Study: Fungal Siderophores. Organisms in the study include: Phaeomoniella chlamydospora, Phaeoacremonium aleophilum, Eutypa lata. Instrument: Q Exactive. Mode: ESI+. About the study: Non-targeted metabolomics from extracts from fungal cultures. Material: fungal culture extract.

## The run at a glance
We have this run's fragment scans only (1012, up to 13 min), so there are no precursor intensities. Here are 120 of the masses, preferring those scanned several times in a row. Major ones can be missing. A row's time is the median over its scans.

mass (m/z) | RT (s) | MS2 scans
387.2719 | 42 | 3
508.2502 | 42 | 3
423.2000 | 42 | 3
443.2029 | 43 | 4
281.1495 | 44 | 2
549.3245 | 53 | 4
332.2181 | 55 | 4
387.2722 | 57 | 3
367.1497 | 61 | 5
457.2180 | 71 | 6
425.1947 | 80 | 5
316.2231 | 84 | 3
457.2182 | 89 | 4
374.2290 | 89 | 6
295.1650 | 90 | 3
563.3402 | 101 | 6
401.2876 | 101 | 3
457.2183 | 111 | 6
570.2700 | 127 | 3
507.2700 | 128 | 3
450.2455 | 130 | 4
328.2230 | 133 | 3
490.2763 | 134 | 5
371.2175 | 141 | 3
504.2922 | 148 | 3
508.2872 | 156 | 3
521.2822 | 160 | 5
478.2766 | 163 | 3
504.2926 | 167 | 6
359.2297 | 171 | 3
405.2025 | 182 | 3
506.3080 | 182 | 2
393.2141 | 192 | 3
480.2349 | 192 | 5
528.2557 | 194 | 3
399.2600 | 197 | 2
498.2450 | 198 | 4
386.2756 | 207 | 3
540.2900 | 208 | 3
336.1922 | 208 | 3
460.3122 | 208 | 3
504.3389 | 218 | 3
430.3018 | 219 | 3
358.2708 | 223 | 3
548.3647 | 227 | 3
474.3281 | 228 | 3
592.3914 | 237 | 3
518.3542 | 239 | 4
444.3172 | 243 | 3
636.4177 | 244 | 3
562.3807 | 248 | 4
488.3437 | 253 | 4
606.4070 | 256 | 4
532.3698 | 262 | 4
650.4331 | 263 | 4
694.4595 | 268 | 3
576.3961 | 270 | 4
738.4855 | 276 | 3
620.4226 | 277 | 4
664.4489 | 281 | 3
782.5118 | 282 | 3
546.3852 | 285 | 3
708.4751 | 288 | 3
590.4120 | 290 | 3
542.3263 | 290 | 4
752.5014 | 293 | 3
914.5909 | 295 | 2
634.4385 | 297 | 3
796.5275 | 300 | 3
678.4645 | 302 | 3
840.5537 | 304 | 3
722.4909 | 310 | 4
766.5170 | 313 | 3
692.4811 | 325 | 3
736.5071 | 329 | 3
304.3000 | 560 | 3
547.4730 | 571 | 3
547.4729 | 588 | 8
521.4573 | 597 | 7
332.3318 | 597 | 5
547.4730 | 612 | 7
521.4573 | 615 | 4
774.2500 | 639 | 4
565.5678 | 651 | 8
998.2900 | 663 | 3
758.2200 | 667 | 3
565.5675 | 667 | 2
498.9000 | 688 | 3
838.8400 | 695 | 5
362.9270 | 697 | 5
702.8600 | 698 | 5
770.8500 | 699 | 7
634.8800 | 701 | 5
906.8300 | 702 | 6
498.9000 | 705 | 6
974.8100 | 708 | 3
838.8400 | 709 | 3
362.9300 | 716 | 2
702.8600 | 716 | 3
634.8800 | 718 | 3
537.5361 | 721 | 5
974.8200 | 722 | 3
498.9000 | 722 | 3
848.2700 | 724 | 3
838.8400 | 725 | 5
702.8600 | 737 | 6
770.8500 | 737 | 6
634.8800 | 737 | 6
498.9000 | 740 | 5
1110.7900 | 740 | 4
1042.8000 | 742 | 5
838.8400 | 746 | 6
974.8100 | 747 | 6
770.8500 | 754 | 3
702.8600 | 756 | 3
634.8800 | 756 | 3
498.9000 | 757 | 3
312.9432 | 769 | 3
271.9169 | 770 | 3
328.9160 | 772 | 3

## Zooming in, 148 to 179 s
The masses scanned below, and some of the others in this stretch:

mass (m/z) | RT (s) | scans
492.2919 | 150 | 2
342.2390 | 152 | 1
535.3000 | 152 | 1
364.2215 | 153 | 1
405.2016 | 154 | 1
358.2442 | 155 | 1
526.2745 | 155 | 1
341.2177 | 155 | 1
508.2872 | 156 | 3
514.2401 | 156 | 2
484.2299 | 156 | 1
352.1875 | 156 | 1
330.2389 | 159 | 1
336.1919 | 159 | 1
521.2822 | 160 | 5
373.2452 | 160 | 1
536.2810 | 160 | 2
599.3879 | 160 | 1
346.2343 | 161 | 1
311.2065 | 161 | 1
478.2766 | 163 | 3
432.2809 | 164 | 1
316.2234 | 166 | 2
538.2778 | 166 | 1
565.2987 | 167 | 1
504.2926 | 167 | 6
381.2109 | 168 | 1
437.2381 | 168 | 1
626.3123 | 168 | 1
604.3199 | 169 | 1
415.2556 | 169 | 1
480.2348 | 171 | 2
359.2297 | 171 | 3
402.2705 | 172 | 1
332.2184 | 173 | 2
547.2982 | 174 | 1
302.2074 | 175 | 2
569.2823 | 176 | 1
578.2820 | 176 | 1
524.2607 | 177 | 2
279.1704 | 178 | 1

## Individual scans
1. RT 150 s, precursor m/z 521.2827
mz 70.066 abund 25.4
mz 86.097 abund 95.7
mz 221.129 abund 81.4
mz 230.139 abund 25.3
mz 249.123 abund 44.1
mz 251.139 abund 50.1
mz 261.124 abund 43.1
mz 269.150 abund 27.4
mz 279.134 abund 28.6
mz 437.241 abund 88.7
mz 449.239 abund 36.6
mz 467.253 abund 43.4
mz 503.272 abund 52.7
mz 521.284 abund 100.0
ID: Neutral losses: H2O to 503.272. Small ions: 86.097 C5H12N+, 70.066 C4H8N+. Often a marker: 86.097 (leucine or isoleucine immonium), 70.066 (proline immonium); isomers are possible. Candidate ion formulas, none certain: C25H42N2NaO8+, score 0.26. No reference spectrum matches.

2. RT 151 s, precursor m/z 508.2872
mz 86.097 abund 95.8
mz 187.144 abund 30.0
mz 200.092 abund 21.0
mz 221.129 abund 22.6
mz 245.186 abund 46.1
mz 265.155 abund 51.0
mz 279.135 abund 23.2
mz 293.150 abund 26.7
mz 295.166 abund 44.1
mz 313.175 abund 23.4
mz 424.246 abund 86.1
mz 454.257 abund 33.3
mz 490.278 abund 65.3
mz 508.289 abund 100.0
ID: Ion C22H42N3O10+, likely [M+H]+ of C22H41N3O10; structure open. (p = 0.96).
Peak formulas, by exact mass:
- 508.289 precursor
- 490.278 C22H40N3O9+ (H2O lost)
- 454.257 C22H36N3O7+ (3 H2O lost)
- 424.246 C21H34N3O6+
- 279.135 C14H19N2O4+
- 265.155 C14H21N2O3+
- 245.186 C12H25N2O3+
- 221.129 C12H17N2O2+
- 200.092 C9H14NO4+
- 187.144 C9H19N2O2+
- 86.097 C5H12N+

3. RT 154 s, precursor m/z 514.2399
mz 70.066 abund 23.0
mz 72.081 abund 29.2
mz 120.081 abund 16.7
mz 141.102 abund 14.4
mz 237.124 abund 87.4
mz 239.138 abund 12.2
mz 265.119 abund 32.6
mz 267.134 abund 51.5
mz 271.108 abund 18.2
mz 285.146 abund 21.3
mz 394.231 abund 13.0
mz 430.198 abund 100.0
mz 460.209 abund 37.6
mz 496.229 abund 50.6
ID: Neutral losses: H2O to 496.229, 3 H2O to 460.209. Candidate ion formulas, none certain: C23H36N3O10+, score 0.80. If right, neutral C23H35N3O10, [M+H]+. Assuming C23H36N3O10+: peaks explained: 496.229 C23H34N3O9+, 460.209 C23H30N3O7+, 430.198 C22H28N3O6+, 285.146 C13H21N2O5+, 271.108 C15H15N2O3+, 267.134 C13H19N2O4+, 265.119 C13H17N2O4+, 237.124 C12H17N2O3+, 141.102 C7H13N2O+, 120.081 C8H10N+, 72.081 C4H10N+, 70.066 C4H8N+. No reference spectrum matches.

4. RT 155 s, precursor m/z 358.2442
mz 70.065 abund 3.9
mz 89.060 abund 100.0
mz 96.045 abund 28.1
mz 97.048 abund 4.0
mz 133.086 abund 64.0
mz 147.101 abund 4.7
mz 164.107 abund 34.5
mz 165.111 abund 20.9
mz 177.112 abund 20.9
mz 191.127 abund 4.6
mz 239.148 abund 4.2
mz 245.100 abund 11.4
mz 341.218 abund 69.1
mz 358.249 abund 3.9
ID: The ion is C15H36NO8+. (p = 1.00). Class: Organooxygen compounds.
Peak formulas, by exact mass:
- 341.218 C15H33O8+ (NH3 lost)
- 191.127 C9H19O4+
- 177.112 C8H17O4+
- 164.107 C10H14NO+
- 147.101 C7H15O3+
- 133.086 C6H13O3+
- 89.060 C4H9O2+

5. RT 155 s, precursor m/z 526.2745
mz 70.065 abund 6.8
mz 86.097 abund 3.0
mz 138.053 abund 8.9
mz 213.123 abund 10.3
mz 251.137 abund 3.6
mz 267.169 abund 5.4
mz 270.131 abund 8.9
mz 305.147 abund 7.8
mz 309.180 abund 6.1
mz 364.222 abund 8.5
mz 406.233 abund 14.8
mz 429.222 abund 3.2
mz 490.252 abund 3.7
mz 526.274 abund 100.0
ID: Ion C23H41N3NaO9+, likely [M+Na]+ of C23H41N3O9; structure open. (p = 0.99). Class: Carboxylic acids and derivatives.
Peak formulas, by exact mass:
- 526.274 precursor
- 406.233 C19H33N3NaO5+
- 364.222 C17H31N3NaO4+
- 309.180 C14H26N2NaO4+
- 305.147 C14H22N2NaO4+
- 270.131 C11H21NNaO5+
- 267.169 C12H24N2NaO3+
- 251.137 C11H20N2NaO3+
- 213.123 C10H17N2O3+
- 138.053 C5H9NNaO2+
- 86.097 C5H12N+
- 70.065 C4H8N+

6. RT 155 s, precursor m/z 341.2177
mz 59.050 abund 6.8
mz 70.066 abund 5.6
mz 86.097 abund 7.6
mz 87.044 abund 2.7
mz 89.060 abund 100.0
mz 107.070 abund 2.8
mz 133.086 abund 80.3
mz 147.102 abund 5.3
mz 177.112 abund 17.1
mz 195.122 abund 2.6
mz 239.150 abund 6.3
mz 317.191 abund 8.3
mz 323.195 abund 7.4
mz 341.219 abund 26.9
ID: Ion C15H33O8+, likely [M+H]+ of C15H32O8; structure open. (p = 0.97). Class: Organooxygen compounds.
Peak formulas, by exact mass:
- 341.219 precursor
- 239.150 C10H23O6+
- 177.112 C8H17O4+
- 147.102 C7H15O3+
- 133.086 C6H13O3+
- 89.060 C4H9O2+
- 59.050 C3H7O+
Ranked candidates for C15H32O8 [M+H]+:
- CC(O)COCCOCCOCCOCCOCCOCCO: 26%
- COCCOCCOCCOCCOCCOCCOCCO: 21%
- OCCCOCCOCCOCCOCCOCCOCCO: 10%
- CC(CO)OCCOCCOCCOCCOCCOCCO (in silico): 8%
- none of these: 35%

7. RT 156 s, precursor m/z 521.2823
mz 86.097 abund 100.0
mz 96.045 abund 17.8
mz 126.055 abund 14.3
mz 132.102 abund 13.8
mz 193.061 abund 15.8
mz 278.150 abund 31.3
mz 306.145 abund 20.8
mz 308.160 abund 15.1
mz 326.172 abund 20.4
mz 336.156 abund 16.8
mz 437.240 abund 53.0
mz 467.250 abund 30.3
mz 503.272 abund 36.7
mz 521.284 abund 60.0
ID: Neutral losses: H2O to 503.272, 3 H2O to 467.250. Small ions: 132.102 C6H14NO2+, 126.055 C6H8NO2+, 96.045 C5H6NO+, 86.097 C5H12N+. Often a marker: 86.097 (leucine or isoleucine immonium); isomers are possible. Candidate ion formulas, none certain: C25H42N2NaO8+, score 0.09. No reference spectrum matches.

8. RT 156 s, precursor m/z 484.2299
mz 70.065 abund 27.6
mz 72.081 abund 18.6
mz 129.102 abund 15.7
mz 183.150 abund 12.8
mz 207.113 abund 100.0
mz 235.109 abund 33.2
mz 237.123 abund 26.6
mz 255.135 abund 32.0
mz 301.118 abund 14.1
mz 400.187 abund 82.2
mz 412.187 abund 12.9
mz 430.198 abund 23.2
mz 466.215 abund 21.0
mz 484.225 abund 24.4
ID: Neutral losses: 3 H2O to 430.198. Small ions: 129.102 C6H13N2O+, 72.081 C4H10N+, 70.065 C4H8N+. Often a marker: 70.065 (proline immonium); isomers are possible. Candidate ion formulas, none certain: C22H34N3O9+, score 0.44. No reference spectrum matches.

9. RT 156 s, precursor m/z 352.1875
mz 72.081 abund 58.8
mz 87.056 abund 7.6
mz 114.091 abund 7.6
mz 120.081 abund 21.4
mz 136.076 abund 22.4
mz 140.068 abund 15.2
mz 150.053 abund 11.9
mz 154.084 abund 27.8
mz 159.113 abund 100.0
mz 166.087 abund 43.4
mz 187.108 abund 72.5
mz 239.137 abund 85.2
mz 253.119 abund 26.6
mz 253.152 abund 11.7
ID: Ion C17H26N3O5+, likely [M+H]+ of C17H25N3O5; structure open. (p = 0.92). Class: Polypeptides.
Peak formulas, by exact mass:
- 253.119 C12H17N2O4+ (C5H9NO lost)
- 187.108 C8H15N2O3+
- 166.087 C9H12NO2+
- 159.113 C7H15N2O2+
- 136.076 C8H10NO+
- 120.081 C8H10N+
- 114.091 C6H12NO+
- 87.056 C3H7N2O+
- 72.081 C4H10N+
Ranked candidates for C17H25N3O5 [M+H]+:
- Val-Ser-Phe, CC(C)C(N)C(=O)NC(CO)C(=O)NC(Cc1ccccc1)C(=O)O: 26%
- Ser-Val-Phe, CC(C)C(NC(=O)C(N)CO)C(=O)NC(Cc1ccccc1)C(=O)O: 3%
- none of these: 71%

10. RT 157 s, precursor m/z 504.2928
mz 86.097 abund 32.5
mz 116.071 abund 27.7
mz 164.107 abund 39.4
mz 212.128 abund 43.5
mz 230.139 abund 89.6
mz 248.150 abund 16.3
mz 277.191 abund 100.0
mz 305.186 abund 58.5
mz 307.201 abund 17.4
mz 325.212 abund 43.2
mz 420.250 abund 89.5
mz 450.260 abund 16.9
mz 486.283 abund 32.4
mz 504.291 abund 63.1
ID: Tentative composition C23H42N3O9+. (p = 0.68).
Peak formulas, by exact mass:
- 504.291 precursor
- 486.283 C23H40N3O8+ (H2O lost)
- 450.260 C23H36N3O6+ (3 H2O lost)
- 420.250 C22H34N3O5+
- 325.212 C17H29N2O4+
- 307.201 C17H27N2O3+
- 277.191 C16H25N2O2+
- 248.150 C11H22NO5+
- 230.139 C11H20NO4+
- 212.128 C11H18NO3+
- 164.107 C10H14NO+
- 116.071 C5H10NO2+
- 86.097 C5H12N+

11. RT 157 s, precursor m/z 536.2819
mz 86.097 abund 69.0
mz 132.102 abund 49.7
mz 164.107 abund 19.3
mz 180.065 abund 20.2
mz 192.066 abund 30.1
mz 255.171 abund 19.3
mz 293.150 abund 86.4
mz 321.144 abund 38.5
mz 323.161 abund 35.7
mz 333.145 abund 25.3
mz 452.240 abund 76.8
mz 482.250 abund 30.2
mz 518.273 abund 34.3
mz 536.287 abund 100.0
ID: Neutral losses: H2O to 518.273, 3 H2O to 482.250. Small ions: 164.107 C10H14NO+, 132.102 C6H14NO2+, 86.097 C5H12N+. Often a marker: 86.097 (leucine or isoleucine immonium); isomers are possible. Formula: undetermined. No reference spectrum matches.

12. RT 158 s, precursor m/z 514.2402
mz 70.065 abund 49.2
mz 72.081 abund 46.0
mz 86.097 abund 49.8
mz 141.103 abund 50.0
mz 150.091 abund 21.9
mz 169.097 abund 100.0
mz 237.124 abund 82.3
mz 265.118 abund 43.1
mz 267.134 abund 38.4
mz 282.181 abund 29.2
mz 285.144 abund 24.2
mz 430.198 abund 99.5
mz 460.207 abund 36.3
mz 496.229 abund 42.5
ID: Neutral losses: H2O to 496.229. Candidate ion formulas, none certain: C23H36N3O10+, score 0.84. If right, neutral C23H35N3O10, [M+H]+. Assuming C23H36N3O10+: fragments: 496.229 C23H34N3O9+, 430.198 C22H28N3O6+, 282.181 C14H24N3O3+, 267.134 C13H19N2O4+, 265.118 C13H17N2O4+, 237.124 C12H17N2O3+, 169.097 C8H13N2O2+, 150.091 C9H12NO+, 141.103 C7H13N2O+, 86.097 C5H12N+, 72.081 C4H10N+, 70.065 C4H8N+. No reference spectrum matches.

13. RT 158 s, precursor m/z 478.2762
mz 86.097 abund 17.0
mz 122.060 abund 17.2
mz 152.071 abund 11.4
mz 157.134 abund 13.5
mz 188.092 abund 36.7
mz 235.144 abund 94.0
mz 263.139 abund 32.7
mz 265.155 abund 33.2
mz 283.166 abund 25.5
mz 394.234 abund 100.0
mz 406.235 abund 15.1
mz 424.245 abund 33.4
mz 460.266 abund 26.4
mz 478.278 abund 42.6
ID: Tentative composition C21H40N3O9+. Another ion of the same compound would help confirm this. (p = 0.60).
Peak formulas, by exact mass:
- 478.278 precursor
- 460.266 C21H38N3O8+ (H2O lost)
- 424.245 C21H34N3O6+ (3 H2O lost)
- 406.235 C21H32N3O5+
- 394.234 C20H32N3O5+
- 283.166 C14H23N2O4+
- 235.144 C13H19N2O2+
- 188.092 C8H14NO4+
- 157.134 C8H17N2O+
- 152.071 C8H10NO2+
- 122.060 C7H8NO+
- 86.097 C5H12N+

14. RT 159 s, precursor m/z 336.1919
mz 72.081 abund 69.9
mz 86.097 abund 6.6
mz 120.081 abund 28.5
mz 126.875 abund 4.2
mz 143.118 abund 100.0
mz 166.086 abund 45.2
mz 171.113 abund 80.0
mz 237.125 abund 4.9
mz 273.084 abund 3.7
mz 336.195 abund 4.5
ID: [M+H]+ of C17H25N3O4; a weak lead is Ala-Val-Phe, CC(N)C(=O)NC(C(=O)NC(Cc1ccccc1)C(=O)O)C(C)C or something close to it. (p = 0.53). Class: Polypeptides.
Peak formulas, by exact mass:
- 336.195 precursor
- 237.125 C12H17N2O3+ (C5H9NO lost)
- 171.113 C8H15N2O2+
- 166.086 C9H12NO2+
- 143.118 C7H15N2O+
- 120.081 C8H10N+
- 86.097 C5H12N+
- 72.081 C4H10N+
Ranked candidates for C17H25N3O4 [M+H]+:
- Ala-Val-Phe, CC(N)C(=O)NC(C(=O)NC(Cc1ccccc1)C(=O)O)C(C)C: 25%
- Val-Ala-Phe, CC(NC(=O)C(N)C(C)C)C(=O)NC(Cc1ccccc1)C(=O)O: 7%
- none of these: 68%

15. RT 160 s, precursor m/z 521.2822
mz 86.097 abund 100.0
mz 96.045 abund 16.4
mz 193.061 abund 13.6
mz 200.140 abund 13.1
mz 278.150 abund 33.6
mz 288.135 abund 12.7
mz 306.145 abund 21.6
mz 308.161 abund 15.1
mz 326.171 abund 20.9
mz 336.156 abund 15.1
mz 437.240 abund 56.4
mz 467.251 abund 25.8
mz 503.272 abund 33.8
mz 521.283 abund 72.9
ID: Neutral losses: H2O to 503.272, 3 H2O to 467.251. Small ions: 96.045 C5H6NO+, 86.097 C5H12N+. Often a marker: 86.097 (leucine or isoleucine immonium); isomers are possible. Formula: undetermined. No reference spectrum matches.

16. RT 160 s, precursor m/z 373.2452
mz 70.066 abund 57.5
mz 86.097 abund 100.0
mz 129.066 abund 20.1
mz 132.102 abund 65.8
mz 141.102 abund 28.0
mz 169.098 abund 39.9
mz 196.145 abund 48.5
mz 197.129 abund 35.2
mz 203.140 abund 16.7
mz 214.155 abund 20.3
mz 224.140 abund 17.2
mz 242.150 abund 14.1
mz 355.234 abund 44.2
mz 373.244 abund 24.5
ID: Ion C17H33N4O5+, likely [M+H]+ of C17H32N4O5; structure open. (p = 0.94).
Peak formulas, by exact mass:
- 373.244 precursor
- 355.234 C17H31N4O4+ (H2O lost)
- 242.150 C11H20N3O3+
- 224.140 C11H18N3O2+
- 214.155 C10H20N3O2+
- 203.140 C9H19N2O3+
- 197.129 C10H17N2O2+
- 196.145 C10H18N3O+
- 169.098 C8H13N2O2+
- 141.102 C7H13N2O+
- 132.102 C6H14NO2+
- 129.066 C5H9N2O2+
- 86.097 C5H12N+
- 70.066 C4H8N+

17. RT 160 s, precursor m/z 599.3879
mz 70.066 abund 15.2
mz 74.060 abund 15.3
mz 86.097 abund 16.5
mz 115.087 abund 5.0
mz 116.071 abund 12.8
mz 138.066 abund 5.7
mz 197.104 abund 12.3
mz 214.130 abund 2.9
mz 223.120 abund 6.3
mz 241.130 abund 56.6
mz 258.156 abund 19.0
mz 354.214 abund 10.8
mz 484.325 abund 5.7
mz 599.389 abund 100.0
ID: Ion C27H51N8O7+, likely [M+H]+ of C27H50N8O7; structure open. (p = 1.00). Class: Polypeptides.
Peak formulas, by exact mass:
- 599.389 precursor
- 484.325 C22H42N7O5+
- 354.214 C16H28N5O4+
- 258.156 C10H20N5O3+
- 241.130 C10H17N4O3+
- 223.120 C10H15N4O2+
- 214.130 C8H16N5O2+
- 197.104 C8H13N4O2+
- 138.066 C6H8N3O+
- 116.071 C5H10NO2+
- 115.087 C5H11N2O+
- 86.097 C5H12N+
- 74.060 C3H8NO+
- 70.066 C4H8N+

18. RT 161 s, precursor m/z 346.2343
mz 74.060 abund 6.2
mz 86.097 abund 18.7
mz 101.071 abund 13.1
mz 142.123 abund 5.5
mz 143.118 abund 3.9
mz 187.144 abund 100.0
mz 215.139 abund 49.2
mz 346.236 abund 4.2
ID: Ion C16H32N3O5+, likely [M+H]+ of C16H31N3O5; structure open. (p = 0.98). Class: Polypeptides.
Peak formulas, by exact mass:
- 346.236 precursor
- 215.139 C10H19N2O3+
- 187.144 C9H19N2O2+
- 142.123 C8H16NO+
- 101.071 C4H9N2O+
- 86.097 C5H12N+
- 74.060 C3H8NO+
Ranked candidates for C16H31N3O5 [M+H]+:
- Thr-Ile-Ile, CCC(C)C(NC(=O)C(NC(=O)C(N)C(C)O)C(C)CC)C(=O)O: 13%
- Thr-Ile-Leu, CCC(C)C(NC(=O)C(N)C(C)O)C(=O)NC(CC(C)C)C(=O)O: 7%
- Thr-Leu-Ile, CCC(C)C(NC(=O)C(CC(C)C)NC(=O)C(N)C(C)O)C(=O)O: 5%
- none of these: 75%

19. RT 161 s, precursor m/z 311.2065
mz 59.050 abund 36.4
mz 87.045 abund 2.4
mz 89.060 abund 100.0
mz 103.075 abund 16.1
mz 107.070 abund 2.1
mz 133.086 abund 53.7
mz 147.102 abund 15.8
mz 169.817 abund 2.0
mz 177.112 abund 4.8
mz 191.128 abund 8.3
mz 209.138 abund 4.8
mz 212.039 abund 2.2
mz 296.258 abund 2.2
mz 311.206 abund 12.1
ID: Ion C14H31O7+, likely [M+H]+ of C14H30O7; structure open. (p = 0.99). Class: Organooxygen compounds.
Peak formulas, by exact mass:
- 311.206 precursor
- 209.138 C9H21O5+
- 191.128 C9H19O4+
- 177.112 C8H17O4+
- 147.102 C7H15O3+
- 133.086 C6H13O3+
- 103.075 C5H11O2+
- 89.060 C4H9O2+
- 59.050 C3H7O+
Ranked candidates for C14H30O7 [M+H]+:
- CC(O)COC(C)COCCOCCOCCOCCO (in silico): 8%
- CC(CO)OCC(C)OCCOCCOCCOCCO (in silico): 7%
- CC(O)COCCOCCOCCOCCOCC(C)O (in silico): 3%
- none of these: 82%

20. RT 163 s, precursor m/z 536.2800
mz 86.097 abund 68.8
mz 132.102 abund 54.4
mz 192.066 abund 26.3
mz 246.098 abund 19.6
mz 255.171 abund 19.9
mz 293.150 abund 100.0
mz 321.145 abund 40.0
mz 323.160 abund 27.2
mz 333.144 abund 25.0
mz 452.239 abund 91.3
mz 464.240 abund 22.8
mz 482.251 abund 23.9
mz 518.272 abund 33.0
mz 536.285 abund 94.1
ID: Small ions: 132.102 C6H14NO2+, 86.097 C5H12N+. Often a marker: 86.097 (leucine or isoleucine immonium); isomers are possible. Formula: undetermined. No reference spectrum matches.

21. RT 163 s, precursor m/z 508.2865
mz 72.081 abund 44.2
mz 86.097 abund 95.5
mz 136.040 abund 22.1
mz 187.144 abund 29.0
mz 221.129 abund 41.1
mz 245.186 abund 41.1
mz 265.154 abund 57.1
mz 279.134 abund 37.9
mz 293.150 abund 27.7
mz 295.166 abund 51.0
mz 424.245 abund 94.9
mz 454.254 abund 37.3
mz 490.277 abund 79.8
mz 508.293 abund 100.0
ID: Neutral losses: H2O to 490.277, 3 H2O to 454.254. Small ions: 86.097 C5H12N+, 72.081 C4H10N+. Often a marker: 86.097 (leucine or isoleucine immonium); isomers are possible. Formula: undetermined. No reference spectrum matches.

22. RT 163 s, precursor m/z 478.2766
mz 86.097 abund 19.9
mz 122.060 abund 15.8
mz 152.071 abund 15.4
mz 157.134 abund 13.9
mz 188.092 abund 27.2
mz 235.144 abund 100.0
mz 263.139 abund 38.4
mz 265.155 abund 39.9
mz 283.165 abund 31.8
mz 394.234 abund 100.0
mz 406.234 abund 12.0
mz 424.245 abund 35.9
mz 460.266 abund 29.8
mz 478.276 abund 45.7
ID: Tentative composition C21H40N3O9+. Another ion of the same compound would help confirm this. (p = 0.69).
Peak formulas, by exact mass:
- 478.276 precursor
- 460.266 C21H38N3O8+ (H2O lost)
- 424.245 C21H34N3O6+ (3 H2O lost)
- 406.234 C21H32N3O5+
- 394.234 C20H32N3O5+
- 283.165 C14H23N2O4+
- 235.144 C13H19N2O2+
- 188.092 C8H14NO4+
- 157.134 C8H17N2O+
- 152.071 C8H10NO2+
- 122.060 C7H8NO+
- 86.097 C5H12N+

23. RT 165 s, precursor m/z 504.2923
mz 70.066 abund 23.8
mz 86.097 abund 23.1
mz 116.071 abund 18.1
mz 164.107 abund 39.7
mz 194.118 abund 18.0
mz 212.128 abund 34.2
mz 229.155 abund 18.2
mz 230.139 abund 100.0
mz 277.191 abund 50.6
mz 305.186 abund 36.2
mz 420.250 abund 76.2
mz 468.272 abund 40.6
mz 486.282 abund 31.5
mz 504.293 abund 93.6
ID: Tentative composition C23H42N3O9+. (p = 0.68).
Peak formulas, by exact mass:
- 504.293 precursor
- 486.282 C23H40N3O8+ (H2O lost)
- 468.272 C23H38N3O7+ (2 H2O lost)
- 420.250 C22H34N3O5+
- 277.191 C16H25N2O2+
- 230.139 C11H20NO4+
- 229.155 C11H21N2O3+
- 212.128 C11H18NO3+
- 194.118 C11H16NO2+
- 164.107 C10H14NO+
- 116.071 C5H10NO2+
- 86.097 C5H12N+
- 70.066 C4H8N+

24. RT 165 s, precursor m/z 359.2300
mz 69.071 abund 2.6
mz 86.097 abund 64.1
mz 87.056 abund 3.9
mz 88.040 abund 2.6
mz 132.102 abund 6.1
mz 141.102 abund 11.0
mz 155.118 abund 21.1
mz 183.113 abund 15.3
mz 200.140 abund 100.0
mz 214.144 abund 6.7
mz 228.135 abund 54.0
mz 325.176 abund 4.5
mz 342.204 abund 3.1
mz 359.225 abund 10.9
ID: [M+H]+ of C16H30N4O5; a weak lead is Asn-Leu-Ile, CCC(C)C(NC(=O)C(CC(C)C)NC(=O)C(N)CC(N)=O)C(=O)O or something close to it. (p = 0.52). Class: Polypeptides.
Peak formulas, by exact mass:
- 228.135 C10H18N3O3+
- 214.144 C11H20NO3+
- 200.140 C9H18N3O2+
- 183.113 C9H15N2O2+
- 155.118 C8H15N2O+
- 141.102 C7H13N2O+
- 132.102 C6H14NO2+
- 86.097 C5H12N+

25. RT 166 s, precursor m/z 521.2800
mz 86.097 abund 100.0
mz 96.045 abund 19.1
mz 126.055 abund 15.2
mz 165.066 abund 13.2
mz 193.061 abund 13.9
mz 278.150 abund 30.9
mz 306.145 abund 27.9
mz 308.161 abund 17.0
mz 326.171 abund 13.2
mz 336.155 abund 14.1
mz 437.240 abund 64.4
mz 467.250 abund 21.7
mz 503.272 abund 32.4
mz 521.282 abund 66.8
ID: Small ions: 126.055 C6H8NO2+, 96.045 C5H6NO+, 86.097 C5H12N+. Often a marker: 86.097 (leucine or isoleucine immonium); isomers are possible. Formula: undetermined. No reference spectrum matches.

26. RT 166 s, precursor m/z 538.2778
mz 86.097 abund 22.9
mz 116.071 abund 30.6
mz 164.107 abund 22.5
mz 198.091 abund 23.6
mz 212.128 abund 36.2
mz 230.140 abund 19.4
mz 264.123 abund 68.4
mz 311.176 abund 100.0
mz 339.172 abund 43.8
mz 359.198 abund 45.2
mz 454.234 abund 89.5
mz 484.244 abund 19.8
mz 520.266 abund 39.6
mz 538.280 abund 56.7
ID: Neutral losses: H2O to 520.266. Small ions: 164.107 C10H14NO+, 116.071 C5H10NO2+, 86.097 C5H12N+. Often a marker: 86.097 (leucine or isoleucine immonium); isomers are possible. Candidate ion formulas, none certain: C26H40N3O9+, score 0.24. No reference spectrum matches.

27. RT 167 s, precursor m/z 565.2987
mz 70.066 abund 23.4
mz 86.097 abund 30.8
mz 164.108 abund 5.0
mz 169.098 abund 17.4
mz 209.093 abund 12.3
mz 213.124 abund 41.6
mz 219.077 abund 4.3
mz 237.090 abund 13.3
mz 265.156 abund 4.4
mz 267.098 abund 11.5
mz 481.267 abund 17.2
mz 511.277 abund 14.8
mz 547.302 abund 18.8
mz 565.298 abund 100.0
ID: Small ions: 164.108 C10H14NO+, 86.097 C5H12N+, 70.066 C4H8N+. Often a marker: 86.097 (leucine or isoleucine immonium), 70.066 (proline immonium); isomers are possible. Formula: undetermined. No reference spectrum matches.

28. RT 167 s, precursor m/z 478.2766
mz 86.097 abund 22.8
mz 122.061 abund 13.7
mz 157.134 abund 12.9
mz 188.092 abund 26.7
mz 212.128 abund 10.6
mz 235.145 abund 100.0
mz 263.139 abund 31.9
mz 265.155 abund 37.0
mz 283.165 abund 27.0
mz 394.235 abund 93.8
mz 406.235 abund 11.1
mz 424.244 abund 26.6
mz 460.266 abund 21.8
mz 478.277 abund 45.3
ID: Neutral losses: H2O to 460.266, 3 H2O to 424.244. Small ions: 157.134 C8H17N2O+, 122.061 C7H8NO+, 86.097 C5H12N+. Often a marker: 86.097 (leucine or isoleucine immonium); isomers are possible. Formula: undetermined. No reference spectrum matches.

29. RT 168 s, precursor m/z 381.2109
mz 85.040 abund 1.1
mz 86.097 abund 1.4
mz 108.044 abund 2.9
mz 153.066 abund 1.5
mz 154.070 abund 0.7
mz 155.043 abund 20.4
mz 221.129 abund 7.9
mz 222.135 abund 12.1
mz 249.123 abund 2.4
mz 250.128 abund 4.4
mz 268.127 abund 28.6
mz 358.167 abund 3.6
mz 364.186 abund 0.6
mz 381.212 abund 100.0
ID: Appears at about the same time as scan 24, and together they fit one molecule, C16H30N4O5, as [M+H]+ there and [M+Na]+ here. From this scan alone: [M+Na]+ of C16H30N4O5; a weak lead is Leu-Asn-Ile, CCC(C)C(NC(=O)C(CC(N)=O)NC(=O)C(N)CC(C)C)C(=O)O or something close to it. Another ion of the same compound would help confirm this. (p = 0.50).
Peak formulas, by exact mass:
- 381.212 precursor
- 268.127 C10H19N3NaO4+
- 249.123 C13H17N2O3+
- 222.135 C9H20NO5+
- 221.129 C12H17N2O2+
- 155.043 C4H8N2NaO3+
- 153.066 C7H9N2O2+
- 108.044 C6H6NO+
- 86.097 C5H12N+

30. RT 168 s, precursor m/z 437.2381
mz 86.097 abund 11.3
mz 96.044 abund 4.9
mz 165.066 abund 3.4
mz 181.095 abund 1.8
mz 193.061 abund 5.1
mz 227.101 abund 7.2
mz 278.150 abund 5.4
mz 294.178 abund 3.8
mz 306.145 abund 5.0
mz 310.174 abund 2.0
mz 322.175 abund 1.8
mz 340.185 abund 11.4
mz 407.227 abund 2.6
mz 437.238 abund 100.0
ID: Ion C19H34N4NaO6+, likely [M+Na]+ of C19H34N4O6; structure open. (p = 0.99).
Peak formulas, by exact mass:
- 437.238 precursor
- 407.227 C18H32N4NaO5+ (CH2O lost)
- 340.185 C14H27N3NaO5+ (C5H7NO lost)
- 322.175 C14H25N3NaO4+
- 310.174 C13H25N3NaO4+
- 278.150 C14H20N3O3+
- 227.101 C8H16N2NaO4+
- 193.061 C9H9N2O3+
- 181.095 C7H14N2NaO2+
- 165.066 C8H9N2O2+
- 96.044 C5H6NO+
- 86.097 C5H12N+
Ranked candidates for C19H34N4O6 [M+Na]+:
- CCC(C)C(NC(=O)C(NC(=O)C(N)CO)C(C)C)C(=O)N1CCCC1C(=O)O (in silico): 11%
- CC(C)CC(NC(=O)C(NC(=O)C(N)CO)C(C)C)C(=O)N1CCCC1C(=O)O (in silico): 4%
- none of these: 85%

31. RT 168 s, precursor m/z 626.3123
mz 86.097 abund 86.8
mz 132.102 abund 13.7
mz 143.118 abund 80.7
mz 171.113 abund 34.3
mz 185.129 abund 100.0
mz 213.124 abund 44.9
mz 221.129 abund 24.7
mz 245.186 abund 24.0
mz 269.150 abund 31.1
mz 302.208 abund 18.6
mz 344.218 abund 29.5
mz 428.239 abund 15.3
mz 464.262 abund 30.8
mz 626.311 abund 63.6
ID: Neutral losses: C12H20O10 to 302.208. Small ions: 171.113 C8H15N2O2+, 143.118 C7H15N2O+, 132.102 C6H14NO2+, 86.097 C5H12N+. Often a marker: 86.097 (leucine or isoleucine immonium); isomers are possible. Candidate ion formulas, none certain: C30H48N3O9S+, score 0.14. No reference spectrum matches.

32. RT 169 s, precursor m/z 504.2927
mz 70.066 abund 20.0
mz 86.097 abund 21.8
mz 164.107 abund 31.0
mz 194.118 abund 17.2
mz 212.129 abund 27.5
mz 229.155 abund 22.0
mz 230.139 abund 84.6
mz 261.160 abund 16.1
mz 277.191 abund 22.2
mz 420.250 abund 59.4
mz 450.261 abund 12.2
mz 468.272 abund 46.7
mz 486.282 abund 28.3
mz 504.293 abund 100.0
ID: Tentative composition C23H42N3O9+. (p = 0.56).
Peak formulas, by exact mass:
- 504.293 precursor
- 486.282 C23H40N3O8+ (H2O lost)
- 468.272 C23H38N3O7+ (2 H2O lost)
- 450.261 C23H36N3O6+ (3 H2O lost)
- 420.250 C22H34N3O5+
- 277.191 C16H25N2O2+
- 261.160 C15H21N2O2+
- 230.139 C11H20NO4+
- 229.155 C11H21N2O3+
- 212.129 C11H18NO3+
- 194.118 C11H16NO2+
- 164.107 C10H14NO+
- 86.097 C5H12N+
- 70.066 C4H8N+

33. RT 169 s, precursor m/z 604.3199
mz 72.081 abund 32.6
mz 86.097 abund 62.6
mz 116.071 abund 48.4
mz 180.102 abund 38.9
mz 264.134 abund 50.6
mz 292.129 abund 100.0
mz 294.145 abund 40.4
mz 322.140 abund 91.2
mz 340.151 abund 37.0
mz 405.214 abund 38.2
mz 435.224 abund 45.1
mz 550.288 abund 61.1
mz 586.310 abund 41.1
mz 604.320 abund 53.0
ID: Neutral losses: H2O to 586.310, 3 H2O to 550.288. Small ions: 116.071 C5H10NO2+, 86.097 C5H12N+, 72.081 C4H10N+. Often a marker: 86.097 (leucine or isoleucine immonium); isomers are possible. Formula: undetermined. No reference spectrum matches.

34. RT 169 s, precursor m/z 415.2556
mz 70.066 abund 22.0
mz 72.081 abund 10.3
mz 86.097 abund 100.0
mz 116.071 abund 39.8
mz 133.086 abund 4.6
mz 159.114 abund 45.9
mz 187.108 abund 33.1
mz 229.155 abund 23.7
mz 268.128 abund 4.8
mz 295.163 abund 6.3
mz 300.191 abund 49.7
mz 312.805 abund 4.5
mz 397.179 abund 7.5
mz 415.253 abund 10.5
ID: Appears at about the same time as scan 30, and the two masses fit one molecule, C19H34N4O6, as [M+Na]+ there and [M+H]+ here. The ion is then C19H35N4O6+.
Peak formulas, by exact mass:
- 415.253 precursor
- 300.191 C14H26N3O4+
- 229.155 C11H21N2O3+
- 187.108 C8H15N2O3+
- 159.114 C7H15N2O2+
- 133.086 C6H13O3+
- 116.071 C5H10NO2+
- 86.097 C5H12N+
- 72.081 C4H10N+
- 70.066 C4H8N+

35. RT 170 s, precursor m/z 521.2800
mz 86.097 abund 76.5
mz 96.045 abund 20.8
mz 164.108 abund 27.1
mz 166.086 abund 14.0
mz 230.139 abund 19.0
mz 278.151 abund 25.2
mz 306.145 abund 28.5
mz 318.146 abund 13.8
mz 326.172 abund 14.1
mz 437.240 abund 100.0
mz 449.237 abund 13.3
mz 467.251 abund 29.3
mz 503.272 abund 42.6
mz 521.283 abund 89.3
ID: Small ions: 164.108 C10H14NO+, 96.045 C5H6NO+, 86.097 C5H12N+. Often a marker: 86.097 (leucine or isoleucine immonium); isomers are possible. Formula: undetermined. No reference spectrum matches.

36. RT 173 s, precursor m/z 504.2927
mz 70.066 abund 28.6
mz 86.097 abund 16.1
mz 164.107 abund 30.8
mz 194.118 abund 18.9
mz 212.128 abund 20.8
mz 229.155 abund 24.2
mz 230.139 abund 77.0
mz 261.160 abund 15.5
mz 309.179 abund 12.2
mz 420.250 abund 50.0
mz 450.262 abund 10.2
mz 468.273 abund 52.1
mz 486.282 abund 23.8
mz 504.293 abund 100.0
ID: Tentative composition C23H42N3O9+. (p = 0.56).
Peak formulas, by exact mass:
- 504.293 precursor
- 486.282 C23H40N3O8+ (H2O lost)
- 468.273 C23H38N3O7+ (2 H2O lost)
- 450.262 C23H36N3O6+ (3 H2O lost)
- 420.250 C22H34N3O5+
- 261.160 C15H21N2O2+
- 230.139 C11H20NO4+
- 229.155 C11H21N2O3+
- 212.128 C11H18NO3+
- 194.118 C11H16NO2+
- 164.107 C10H14NO+
- 86.097 C5H12N+
- 70.066 C4H8N+

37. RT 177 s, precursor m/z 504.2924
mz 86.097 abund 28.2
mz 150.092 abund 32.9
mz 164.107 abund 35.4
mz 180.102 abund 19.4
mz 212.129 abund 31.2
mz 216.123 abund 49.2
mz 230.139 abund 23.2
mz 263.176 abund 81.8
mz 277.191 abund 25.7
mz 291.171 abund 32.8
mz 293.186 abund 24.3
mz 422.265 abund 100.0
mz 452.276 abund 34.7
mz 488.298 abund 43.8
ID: Small ions: 164.107 C10H14NO+, 150.092 C9H12NO+, 86.097 C5H12N+. Often a marker: 86.097 (leucine or isoleucine immonium); isomers are possible. Candidate ion formulas, none certain: C23H42N3O9+, score 0.30. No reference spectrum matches.

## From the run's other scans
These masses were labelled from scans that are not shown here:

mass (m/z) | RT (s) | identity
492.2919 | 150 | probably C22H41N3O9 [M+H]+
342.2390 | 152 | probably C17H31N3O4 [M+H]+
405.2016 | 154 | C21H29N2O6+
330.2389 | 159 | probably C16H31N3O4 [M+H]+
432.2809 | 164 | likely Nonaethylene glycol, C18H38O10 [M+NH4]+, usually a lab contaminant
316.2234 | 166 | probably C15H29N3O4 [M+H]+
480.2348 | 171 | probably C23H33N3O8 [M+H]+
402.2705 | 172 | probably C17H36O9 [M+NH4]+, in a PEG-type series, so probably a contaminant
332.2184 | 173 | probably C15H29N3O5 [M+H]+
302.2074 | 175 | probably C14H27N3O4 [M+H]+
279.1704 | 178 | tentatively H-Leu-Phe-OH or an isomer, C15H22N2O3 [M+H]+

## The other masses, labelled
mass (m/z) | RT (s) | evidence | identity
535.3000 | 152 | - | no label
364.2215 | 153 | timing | probably [M+Na]+ of the molecule that gives 342.2390 (C17H31N3O4)
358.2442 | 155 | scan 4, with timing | probably [M+NH4]+ of the molecule that gives 341.2177 (C15H32O8)
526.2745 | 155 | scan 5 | probably C23H41N3O9 [M+Na]+
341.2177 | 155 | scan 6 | probably C15H32O8 [M+H]+
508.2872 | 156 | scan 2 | probably C22H41N3O10 [M+H]+
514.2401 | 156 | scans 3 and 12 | no label
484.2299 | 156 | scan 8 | no label
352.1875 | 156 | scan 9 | probably C17H25N3O5 [M+H]+
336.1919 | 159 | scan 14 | tentatively Ala-Val-Phe or an isomer, C17H25N3O4 [M+H]+
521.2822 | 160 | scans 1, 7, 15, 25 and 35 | no label
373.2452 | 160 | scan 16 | probably C17H32N4O5 [M+H]+
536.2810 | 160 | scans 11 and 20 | no label
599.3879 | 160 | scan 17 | probably C27H50N8O7 [M+H]+
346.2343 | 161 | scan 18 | probably C16H31N3O5 [M+H]+
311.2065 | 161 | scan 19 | probably C14H30O7 [M+H]+
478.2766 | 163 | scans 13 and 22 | tentatively C21H40N3O9+
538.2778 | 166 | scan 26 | no label
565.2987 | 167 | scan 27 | no label
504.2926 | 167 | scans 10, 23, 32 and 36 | tentatively C23H42N3O9+
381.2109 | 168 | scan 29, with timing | tentatively Leu-Asn-Ile or an isomer, C16H30N4O5 [M+Na]+, though it may just be [M+Na]+ of the molecule that gives 359.2297 (tentatively Asn-Leu-Ile or an isomer)
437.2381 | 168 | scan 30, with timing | probably [M+Na]+ of the molecule that gives 415.2556 (C19H34N4O6)
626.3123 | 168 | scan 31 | no label
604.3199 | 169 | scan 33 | no label
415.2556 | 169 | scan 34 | probably C19H34N4O6 [M+H]+
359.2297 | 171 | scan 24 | tentatively Asn-Leu-Ile or an isomer, C16H30N4O5 [M+H]+
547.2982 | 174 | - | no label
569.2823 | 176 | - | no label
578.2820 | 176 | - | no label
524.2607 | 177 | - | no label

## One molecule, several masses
- At 152 s, 2 masses probably come from one molecule, C17H31N3O4: 342.2390 [M+H]+ and 364.2215 [M+Na]+.
- At 155 s, 2 masses probably come from one molecule, C15H32O8: 341.2177 [M+H]+ and 358.2442 [M+NH4]+.
- At 169 s, 2 masses probably come from one molecule, C19H34N4O6: 415.2556 [M+H]+ and 437.2381 [M+Na]+.